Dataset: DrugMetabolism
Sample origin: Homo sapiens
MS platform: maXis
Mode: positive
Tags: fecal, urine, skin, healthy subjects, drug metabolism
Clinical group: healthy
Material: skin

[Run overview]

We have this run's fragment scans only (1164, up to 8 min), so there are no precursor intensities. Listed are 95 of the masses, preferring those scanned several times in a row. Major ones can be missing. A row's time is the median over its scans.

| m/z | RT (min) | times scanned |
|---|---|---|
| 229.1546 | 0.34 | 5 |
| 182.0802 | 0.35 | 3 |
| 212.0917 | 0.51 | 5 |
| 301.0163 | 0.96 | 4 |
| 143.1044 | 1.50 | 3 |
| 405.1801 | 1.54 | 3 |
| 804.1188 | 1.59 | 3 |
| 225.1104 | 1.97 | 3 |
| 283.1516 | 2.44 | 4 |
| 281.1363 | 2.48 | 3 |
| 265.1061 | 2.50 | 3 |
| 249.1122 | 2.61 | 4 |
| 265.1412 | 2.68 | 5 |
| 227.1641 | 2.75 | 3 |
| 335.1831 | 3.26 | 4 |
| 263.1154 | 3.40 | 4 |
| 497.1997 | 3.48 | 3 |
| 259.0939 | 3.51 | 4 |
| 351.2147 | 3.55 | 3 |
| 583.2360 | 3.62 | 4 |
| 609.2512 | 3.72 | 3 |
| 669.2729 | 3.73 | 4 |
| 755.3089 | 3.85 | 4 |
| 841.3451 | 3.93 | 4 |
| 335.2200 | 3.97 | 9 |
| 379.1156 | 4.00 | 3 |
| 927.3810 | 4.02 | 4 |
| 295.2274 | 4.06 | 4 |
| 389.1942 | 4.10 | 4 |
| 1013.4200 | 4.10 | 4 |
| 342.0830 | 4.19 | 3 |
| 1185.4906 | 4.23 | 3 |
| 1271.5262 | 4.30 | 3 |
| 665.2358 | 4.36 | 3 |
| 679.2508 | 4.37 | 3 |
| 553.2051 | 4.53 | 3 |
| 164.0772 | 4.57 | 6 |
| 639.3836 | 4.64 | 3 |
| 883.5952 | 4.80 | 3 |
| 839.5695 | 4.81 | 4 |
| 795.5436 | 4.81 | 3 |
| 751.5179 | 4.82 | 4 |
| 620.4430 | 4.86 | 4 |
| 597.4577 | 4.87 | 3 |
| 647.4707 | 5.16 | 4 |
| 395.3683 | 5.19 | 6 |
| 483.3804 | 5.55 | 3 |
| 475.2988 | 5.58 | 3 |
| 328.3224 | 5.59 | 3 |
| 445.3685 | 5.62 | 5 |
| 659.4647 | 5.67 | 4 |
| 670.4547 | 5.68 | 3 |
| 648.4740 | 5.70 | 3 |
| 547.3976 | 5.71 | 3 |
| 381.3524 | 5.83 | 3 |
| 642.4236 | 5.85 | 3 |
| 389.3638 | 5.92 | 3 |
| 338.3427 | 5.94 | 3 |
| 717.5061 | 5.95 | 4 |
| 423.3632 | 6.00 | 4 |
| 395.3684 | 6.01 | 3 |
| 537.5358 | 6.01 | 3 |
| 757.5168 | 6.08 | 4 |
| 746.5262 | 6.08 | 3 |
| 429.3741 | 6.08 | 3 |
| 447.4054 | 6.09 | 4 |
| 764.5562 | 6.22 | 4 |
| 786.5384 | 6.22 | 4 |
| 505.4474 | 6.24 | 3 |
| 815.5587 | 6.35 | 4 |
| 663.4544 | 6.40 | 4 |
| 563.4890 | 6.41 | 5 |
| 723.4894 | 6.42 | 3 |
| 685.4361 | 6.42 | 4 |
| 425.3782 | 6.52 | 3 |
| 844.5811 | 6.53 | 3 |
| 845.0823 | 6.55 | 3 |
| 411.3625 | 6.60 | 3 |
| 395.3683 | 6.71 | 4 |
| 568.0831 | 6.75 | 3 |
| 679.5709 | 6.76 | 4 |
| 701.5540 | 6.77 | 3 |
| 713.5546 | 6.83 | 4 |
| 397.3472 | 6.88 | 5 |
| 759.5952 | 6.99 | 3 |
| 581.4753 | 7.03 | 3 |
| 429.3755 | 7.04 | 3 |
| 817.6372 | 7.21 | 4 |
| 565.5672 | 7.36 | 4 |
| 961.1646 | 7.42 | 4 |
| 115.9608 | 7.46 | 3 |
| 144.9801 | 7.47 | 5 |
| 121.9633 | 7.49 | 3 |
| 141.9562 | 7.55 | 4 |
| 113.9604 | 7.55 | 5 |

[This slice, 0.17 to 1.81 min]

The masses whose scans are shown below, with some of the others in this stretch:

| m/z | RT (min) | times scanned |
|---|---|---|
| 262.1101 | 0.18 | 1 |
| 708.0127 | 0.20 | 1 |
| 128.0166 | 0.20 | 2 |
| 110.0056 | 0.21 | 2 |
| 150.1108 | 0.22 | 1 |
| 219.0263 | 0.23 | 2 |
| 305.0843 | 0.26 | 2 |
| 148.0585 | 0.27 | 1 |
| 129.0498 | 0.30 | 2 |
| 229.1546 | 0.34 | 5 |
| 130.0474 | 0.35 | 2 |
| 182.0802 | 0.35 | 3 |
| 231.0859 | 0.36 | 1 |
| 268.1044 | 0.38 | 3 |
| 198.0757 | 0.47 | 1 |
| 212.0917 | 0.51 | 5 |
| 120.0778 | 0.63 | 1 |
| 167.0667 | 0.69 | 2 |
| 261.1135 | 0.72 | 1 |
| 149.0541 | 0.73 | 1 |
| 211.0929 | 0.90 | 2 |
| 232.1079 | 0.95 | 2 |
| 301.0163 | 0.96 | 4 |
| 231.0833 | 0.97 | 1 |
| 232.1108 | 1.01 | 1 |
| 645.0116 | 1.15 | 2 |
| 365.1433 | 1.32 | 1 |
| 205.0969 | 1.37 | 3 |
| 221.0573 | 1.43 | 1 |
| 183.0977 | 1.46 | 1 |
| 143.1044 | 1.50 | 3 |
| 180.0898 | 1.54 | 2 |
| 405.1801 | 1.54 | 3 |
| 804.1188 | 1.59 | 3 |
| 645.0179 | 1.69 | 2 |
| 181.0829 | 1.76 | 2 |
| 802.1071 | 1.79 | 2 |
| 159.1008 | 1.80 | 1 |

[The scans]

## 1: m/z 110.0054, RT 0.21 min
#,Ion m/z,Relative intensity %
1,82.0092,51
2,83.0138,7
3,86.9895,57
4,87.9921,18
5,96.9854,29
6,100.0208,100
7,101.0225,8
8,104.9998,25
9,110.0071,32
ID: Tentative composition C5H4NS+. This ion alone may not settle the call. Some main peaks are unassigned, so the spectrum may be mixed.

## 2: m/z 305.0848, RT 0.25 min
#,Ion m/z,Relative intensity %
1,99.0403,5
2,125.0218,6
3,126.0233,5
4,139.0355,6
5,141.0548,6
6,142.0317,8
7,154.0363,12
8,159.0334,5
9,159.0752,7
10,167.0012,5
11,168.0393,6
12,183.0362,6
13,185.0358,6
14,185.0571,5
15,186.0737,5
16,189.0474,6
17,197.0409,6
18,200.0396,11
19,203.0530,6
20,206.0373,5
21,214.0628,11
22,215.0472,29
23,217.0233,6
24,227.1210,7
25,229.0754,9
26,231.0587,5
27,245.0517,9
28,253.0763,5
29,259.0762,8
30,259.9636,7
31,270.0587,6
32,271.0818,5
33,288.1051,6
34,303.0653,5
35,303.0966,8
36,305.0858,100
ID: Mass differences fit CH2O2 to 259.0762, C6H12O6 to 125.0218.

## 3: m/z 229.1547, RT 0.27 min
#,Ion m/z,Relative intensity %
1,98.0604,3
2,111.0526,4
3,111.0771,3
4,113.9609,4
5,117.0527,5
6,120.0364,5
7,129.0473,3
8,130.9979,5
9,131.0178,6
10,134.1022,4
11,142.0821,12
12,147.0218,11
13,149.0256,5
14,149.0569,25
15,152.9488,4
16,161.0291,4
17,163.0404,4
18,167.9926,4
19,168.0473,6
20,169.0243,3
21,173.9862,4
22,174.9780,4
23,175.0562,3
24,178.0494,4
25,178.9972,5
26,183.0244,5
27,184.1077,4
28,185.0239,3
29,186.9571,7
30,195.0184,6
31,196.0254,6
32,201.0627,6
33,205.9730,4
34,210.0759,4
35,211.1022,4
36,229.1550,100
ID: By mass alone: 117.0527 C5H9O3+.

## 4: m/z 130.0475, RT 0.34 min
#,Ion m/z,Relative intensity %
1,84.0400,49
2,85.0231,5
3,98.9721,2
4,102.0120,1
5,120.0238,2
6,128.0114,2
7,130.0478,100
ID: Composition C3H9NNaO3+; not identified further. This scan alone may not settle the call. Confidence 0.94.

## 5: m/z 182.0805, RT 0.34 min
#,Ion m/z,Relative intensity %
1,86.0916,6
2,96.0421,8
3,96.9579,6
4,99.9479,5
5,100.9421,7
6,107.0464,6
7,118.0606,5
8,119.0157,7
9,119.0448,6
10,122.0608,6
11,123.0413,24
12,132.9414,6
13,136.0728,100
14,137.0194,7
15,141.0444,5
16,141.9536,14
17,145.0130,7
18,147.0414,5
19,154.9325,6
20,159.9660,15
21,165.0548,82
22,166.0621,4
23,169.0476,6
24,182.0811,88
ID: Composition C9H12NO3+; not identified further. This scan alone may not settle the call.

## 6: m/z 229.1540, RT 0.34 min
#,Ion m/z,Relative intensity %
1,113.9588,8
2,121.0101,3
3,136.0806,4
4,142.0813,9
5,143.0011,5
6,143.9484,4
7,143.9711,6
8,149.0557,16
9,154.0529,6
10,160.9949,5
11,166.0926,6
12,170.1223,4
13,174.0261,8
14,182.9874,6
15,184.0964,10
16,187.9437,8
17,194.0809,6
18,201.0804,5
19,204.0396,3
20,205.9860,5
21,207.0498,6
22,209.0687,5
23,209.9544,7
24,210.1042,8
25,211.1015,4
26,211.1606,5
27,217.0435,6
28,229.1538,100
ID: Mass differences fit C2H7N to 184.0964. Tentative composition C11H21N2O3+. The call may need more than this one scan.

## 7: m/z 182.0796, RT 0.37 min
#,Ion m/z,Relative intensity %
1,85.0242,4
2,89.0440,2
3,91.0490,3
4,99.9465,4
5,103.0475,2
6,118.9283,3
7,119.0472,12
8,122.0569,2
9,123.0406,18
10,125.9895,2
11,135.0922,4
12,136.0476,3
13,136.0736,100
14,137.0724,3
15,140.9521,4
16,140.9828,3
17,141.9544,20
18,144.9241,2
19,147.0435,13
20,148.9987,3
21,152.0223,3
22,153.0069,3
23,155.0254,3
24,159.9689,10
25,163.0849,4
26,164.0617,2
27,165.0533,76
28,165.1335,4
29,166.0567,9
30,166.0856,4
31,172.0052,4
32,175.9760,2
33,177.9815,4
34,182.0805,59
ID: Mass differences fit NH3 to 165.0533, CH2O2 to 136.0736. Best structure, with high confidence: Tyrosine, NC(Cc1ccc(O)cc1)C(=O)O (C9H11NO3, [M+H]+). Confidence 0.91. Likely class: Carboxylic acids and derivatives. This scan alone may not settle the call.
Candidates for C9H11NO3 [M+H]+, with the chance of each:
- Tyrosine, NC(Cc1ccc(O)cc1)C(=O)O 0.91
- other 0.09

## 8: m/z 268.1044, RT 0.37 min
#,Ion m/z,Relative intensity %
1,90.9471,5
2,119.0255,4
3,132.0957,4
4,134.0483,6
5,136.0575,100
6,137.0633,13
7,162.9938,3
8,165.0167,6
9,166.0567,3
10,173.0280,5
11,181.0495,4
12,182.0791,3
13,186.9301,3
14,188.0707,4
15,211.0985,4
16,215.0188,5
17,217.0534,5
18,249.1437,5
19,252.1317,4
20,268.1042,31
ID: Tentatively Adenosine, Nc1ncnc2c1ncn2C1OC(CO)C(O)C1O or a related isomer (C10H13N5O4, [M+H]+). This scan alone may not settle the call. Confidence 0.61.
Candidates for C10H13N5O4 [M+H]+, with the chance of each:
- Adenosine, Nc1ncnc2c1ncn2C1OC(CO)C(O)C1O 0.30
- other 0.70

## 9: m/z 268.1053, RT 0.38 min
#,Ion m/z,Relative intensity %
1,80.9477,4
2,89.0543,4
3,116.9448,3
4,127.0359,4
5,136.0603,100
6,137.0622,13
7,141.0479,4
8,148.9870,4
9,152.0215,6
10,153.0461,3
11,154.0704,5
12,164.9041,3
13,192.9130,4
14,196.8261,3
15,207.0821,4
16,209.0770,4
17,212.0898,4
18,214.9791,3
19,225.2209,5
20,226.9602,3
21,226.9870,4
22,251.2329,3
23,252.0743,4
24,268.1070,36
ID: Tentatively Adenosine, Nc1ncnc2c1ncn2C1OC(CO)C(O)C1O or a related isomer (C10H13N5O4, [M+H]+). This scan alone may not settle the call. Confidence 0.61.
Candidates for C10H13N5O4 [M+H]+, with the chance of each:
- Adenosine, Nc1ncnc2c1ncn2C1OC(CO)C(O)C1O 0.30
- other 0.70

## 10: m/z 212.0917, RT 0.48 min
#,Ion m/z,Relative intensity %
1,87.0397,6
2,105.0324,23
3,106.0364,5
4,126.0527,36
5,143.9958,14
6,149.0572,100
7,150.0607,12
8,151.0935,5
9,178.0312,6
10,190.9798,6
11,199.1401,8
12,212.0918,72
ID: Tentative composition C10H14NO4+.

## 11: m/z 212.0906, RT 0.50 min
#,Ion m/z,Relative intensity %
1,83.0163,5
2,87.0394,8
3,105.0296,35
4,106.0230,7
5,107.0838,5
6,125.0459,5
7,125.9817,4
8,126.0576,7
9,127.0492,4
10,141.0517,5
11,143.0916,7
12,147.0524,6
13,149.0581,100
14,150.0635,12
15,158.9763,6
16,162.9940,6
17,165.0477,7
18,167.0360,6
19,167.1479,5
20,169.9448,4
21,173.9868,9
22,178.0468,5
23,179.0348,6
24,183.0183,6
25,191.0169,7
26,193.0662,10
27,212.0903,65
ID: Likely formula C10H10O4 ([M+NH4]+, ion C10H14NO4+). This scan alone may not settle the call. Confidence 0.73.
Candidates for C10H10O4 [M+NH4]+, with the chance of each:
- 2-formyloxyethyl benzoate, O=COCCOC(=O)c1ccccc1 (in silico) 0.14
- other 0.86

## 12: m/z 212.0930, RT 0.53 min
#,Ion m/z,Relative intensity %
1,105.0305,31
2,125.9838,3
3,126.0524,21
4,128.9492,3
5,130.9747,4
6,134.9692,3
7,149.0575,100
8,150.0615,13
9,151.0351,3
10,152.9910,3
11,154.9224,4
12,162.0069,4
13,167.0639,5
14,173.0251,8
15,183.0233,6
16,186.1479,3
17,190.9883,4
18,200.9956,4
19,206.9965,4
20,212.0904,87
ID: Tentative composition C10H14NO4+. Confidence 0.60.
Candidates for C10H10O4 [M+NH4]+, with the chance of each:
- 2-formyloxyethyl benzoate, O=COCCOC(=O)c1ccccc1 (in silico) 0.15
- other 0.85

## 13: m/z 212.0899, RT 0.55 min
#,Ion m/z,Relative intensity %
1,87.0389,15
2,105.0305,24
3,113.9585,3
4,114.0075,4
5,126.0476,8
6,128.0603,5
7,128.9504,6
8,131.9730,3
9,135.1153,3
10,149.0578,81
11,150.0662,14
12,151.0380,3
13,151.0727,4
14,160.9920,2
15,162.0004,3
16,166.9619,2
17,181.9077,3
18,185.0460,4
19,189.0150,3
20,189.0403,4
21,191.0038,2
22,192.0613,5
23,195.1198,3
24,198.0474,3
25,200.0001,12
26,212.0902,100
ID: Likely formula C10H10O4 ([M+NH4]+, ion C10H14NO4+). Confidence 0.73.
Candidates for C10H10O4 [M+NH4]+, with the chance of each:
- 2-formyloxyethyl benzoate, O=COCCOC(=O)c1ccccc1 (in silico) 0.19
- other 0.81

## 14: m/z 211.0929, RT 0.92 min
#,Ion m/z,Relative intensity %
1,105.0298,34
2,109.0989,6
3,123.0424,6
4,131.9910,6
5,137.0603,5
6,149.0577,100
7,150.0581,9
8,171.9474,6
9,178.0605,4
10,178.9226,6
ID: Tentative composition C9H16NaO4+. This scan alone may not settle the call. Confidence 0.74.

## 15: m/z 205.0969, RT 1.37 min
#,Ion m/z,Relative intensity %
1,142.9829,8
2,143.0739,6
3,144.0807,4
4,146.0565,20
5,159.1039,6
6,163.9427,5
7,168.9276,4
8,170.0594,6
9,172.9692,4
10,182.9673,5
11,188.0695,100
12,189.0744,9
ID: Mass differences fit NH3 to 188.0695. Fragment formulas: 188.0695 C11H10NO2+, 170.0594 C11H8NO+, 144.0807 C10H10N+. Likely Tryptophan, NC(Cc1c[nH]c2ccccc12)C(=O)O (C11H12N2O2, [M+H]+). Confidence 0.76.
Candidates for C11H12N2O2 [M+H]+, with the chance of each:
- Tryptophan, NC(Cc1c[nH]c2ccccc12)C(=O)O 0.76
- other 0.24

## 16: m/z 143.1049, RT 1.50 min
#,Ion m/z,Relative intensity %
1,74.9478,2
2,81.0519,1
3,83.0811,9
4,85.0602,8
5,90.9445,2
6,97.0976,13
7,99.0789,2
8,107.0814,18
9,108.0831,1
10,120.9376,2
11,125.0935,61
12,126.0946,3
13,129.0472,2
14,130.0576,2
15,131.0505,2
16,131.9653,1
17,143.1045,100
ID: Mass differences fit H2O to 125.0935. Tentative composition C8H15O2+. This scan alone may not settle the call.

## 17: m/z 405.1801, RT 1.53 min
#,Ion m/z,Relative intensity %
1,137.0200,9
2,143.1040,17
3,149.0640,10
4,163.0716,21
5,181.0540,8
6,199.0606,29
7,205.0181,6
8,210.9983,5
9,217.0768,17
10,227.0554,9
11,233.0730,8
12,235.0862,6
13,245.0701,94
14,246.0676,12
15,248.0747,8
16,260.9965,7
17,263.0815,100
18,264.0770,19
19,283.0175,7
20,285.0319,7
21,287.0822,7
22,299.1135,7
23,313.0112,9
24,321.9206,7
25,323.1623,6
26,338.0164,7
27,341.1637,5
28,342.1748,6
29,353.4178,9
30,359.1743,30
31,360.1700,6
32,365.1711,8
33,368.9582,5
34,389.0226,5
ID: Mass differences fit CH2O2 to 359.1743. Tentative composition C24H25N2O4+. This scan alone may not settle the call. Confidence 0.76.

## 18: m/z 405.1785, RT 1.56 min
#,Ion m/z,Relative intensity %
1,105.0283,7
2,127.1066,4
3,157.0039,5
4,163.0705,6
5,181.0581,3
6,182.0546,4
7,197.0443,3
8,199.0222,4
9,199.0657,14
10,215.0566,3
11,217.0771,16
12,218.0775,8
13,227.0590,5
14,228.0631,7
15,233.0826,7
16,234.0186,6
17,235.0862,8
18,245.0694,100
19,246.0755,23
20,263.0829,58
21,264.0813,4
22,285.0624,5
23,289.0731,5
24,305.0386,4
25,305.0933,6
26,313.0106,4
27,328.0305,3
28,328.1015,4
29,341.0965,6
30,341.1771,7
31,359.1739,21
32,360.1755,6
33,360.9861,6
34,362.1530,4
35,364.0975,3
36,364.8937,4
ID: Mass differences fit CH2O2 to 359.1739. Tentative composition C24H25N2O4+. This scan alone may not settle the call. Confidence 0.58.

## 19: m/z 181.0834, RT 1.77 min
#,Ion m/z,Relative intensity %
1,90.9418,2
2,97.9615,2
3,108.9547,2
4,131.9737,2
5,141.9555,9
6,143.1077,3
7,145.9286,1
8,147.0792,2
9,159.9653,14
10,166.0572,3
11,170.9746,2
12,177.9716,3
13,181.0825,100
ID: Likely inorganic or metal-containing ion. This scan alone may not settle the call. Confidence 0.78.

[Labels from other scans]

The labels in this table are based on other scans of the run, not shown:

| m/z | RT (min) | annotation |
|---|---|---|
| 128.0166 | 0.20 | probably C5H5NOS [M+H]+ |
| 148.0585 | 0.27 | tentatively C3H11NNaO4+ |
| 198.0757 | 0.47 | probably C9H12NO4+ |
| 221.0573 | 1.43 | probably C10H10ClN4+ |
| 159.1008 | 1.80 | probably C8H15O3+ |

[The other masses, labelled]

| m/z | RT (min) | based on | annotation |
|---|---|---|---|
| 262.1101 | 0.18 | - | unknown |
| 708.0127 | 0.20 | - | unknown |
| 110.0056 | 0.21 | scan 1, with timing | probably [M+H-H2O]+ of the molecule that gives 128.0166 (C5H5NOS) |
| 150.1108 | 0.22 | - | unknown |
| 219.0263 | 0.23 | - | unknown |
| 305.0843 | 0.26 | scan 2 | unknown |
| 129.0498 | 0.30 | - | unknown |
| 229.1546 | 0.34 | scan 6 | tentatively C11H21N2O3+ |
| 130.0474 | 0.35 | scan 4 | probably C3H9NNaO3+ |
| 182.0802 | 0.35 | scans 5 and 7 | likely Tyrosine, C9H11NO3 [M+H]+ |
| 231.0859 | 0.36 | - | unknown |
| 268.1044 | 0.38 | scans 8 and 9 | tentatively Adenosine or an isomer, C10H13N5O4 [M+H]+ |
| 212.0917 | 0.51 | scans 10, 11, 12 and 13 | probably C10H10O4 [M+NH4]+ |
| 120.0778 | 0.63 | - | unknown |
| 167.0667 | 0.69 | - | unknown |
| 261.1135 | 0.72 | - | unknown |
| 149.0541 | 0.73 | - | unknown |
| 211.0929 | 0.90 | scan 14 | tentatively C9H16NaO4+ |
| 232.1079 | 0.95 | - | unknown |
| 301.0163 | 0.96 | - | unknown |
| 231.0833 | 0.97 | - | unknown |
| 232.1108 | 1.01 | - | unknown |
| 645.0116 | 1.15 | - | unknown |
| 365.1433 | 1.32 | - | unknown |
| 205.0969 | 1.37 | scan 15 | likely Tryptophan, C11H12N2O2 [M+H]+ |
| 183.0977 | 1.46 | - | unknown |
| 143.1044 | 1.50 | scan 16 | tentatively C8H15O2+ |
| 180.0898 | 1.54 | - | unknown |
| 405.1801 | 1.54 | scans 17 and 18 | tentatively C24H25N2O4+ |
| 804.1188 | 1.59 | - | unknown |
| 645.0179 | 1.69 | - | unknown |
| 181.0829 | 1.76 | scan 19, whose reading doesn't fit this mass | unknown |
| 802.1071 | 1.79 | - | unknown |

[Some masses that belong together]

- At 0.20 min, 2 masses probably come from one molecule, C5H5NOS: 128.0166 [M+H]+ and 110.0056 [M+H-H2O]+.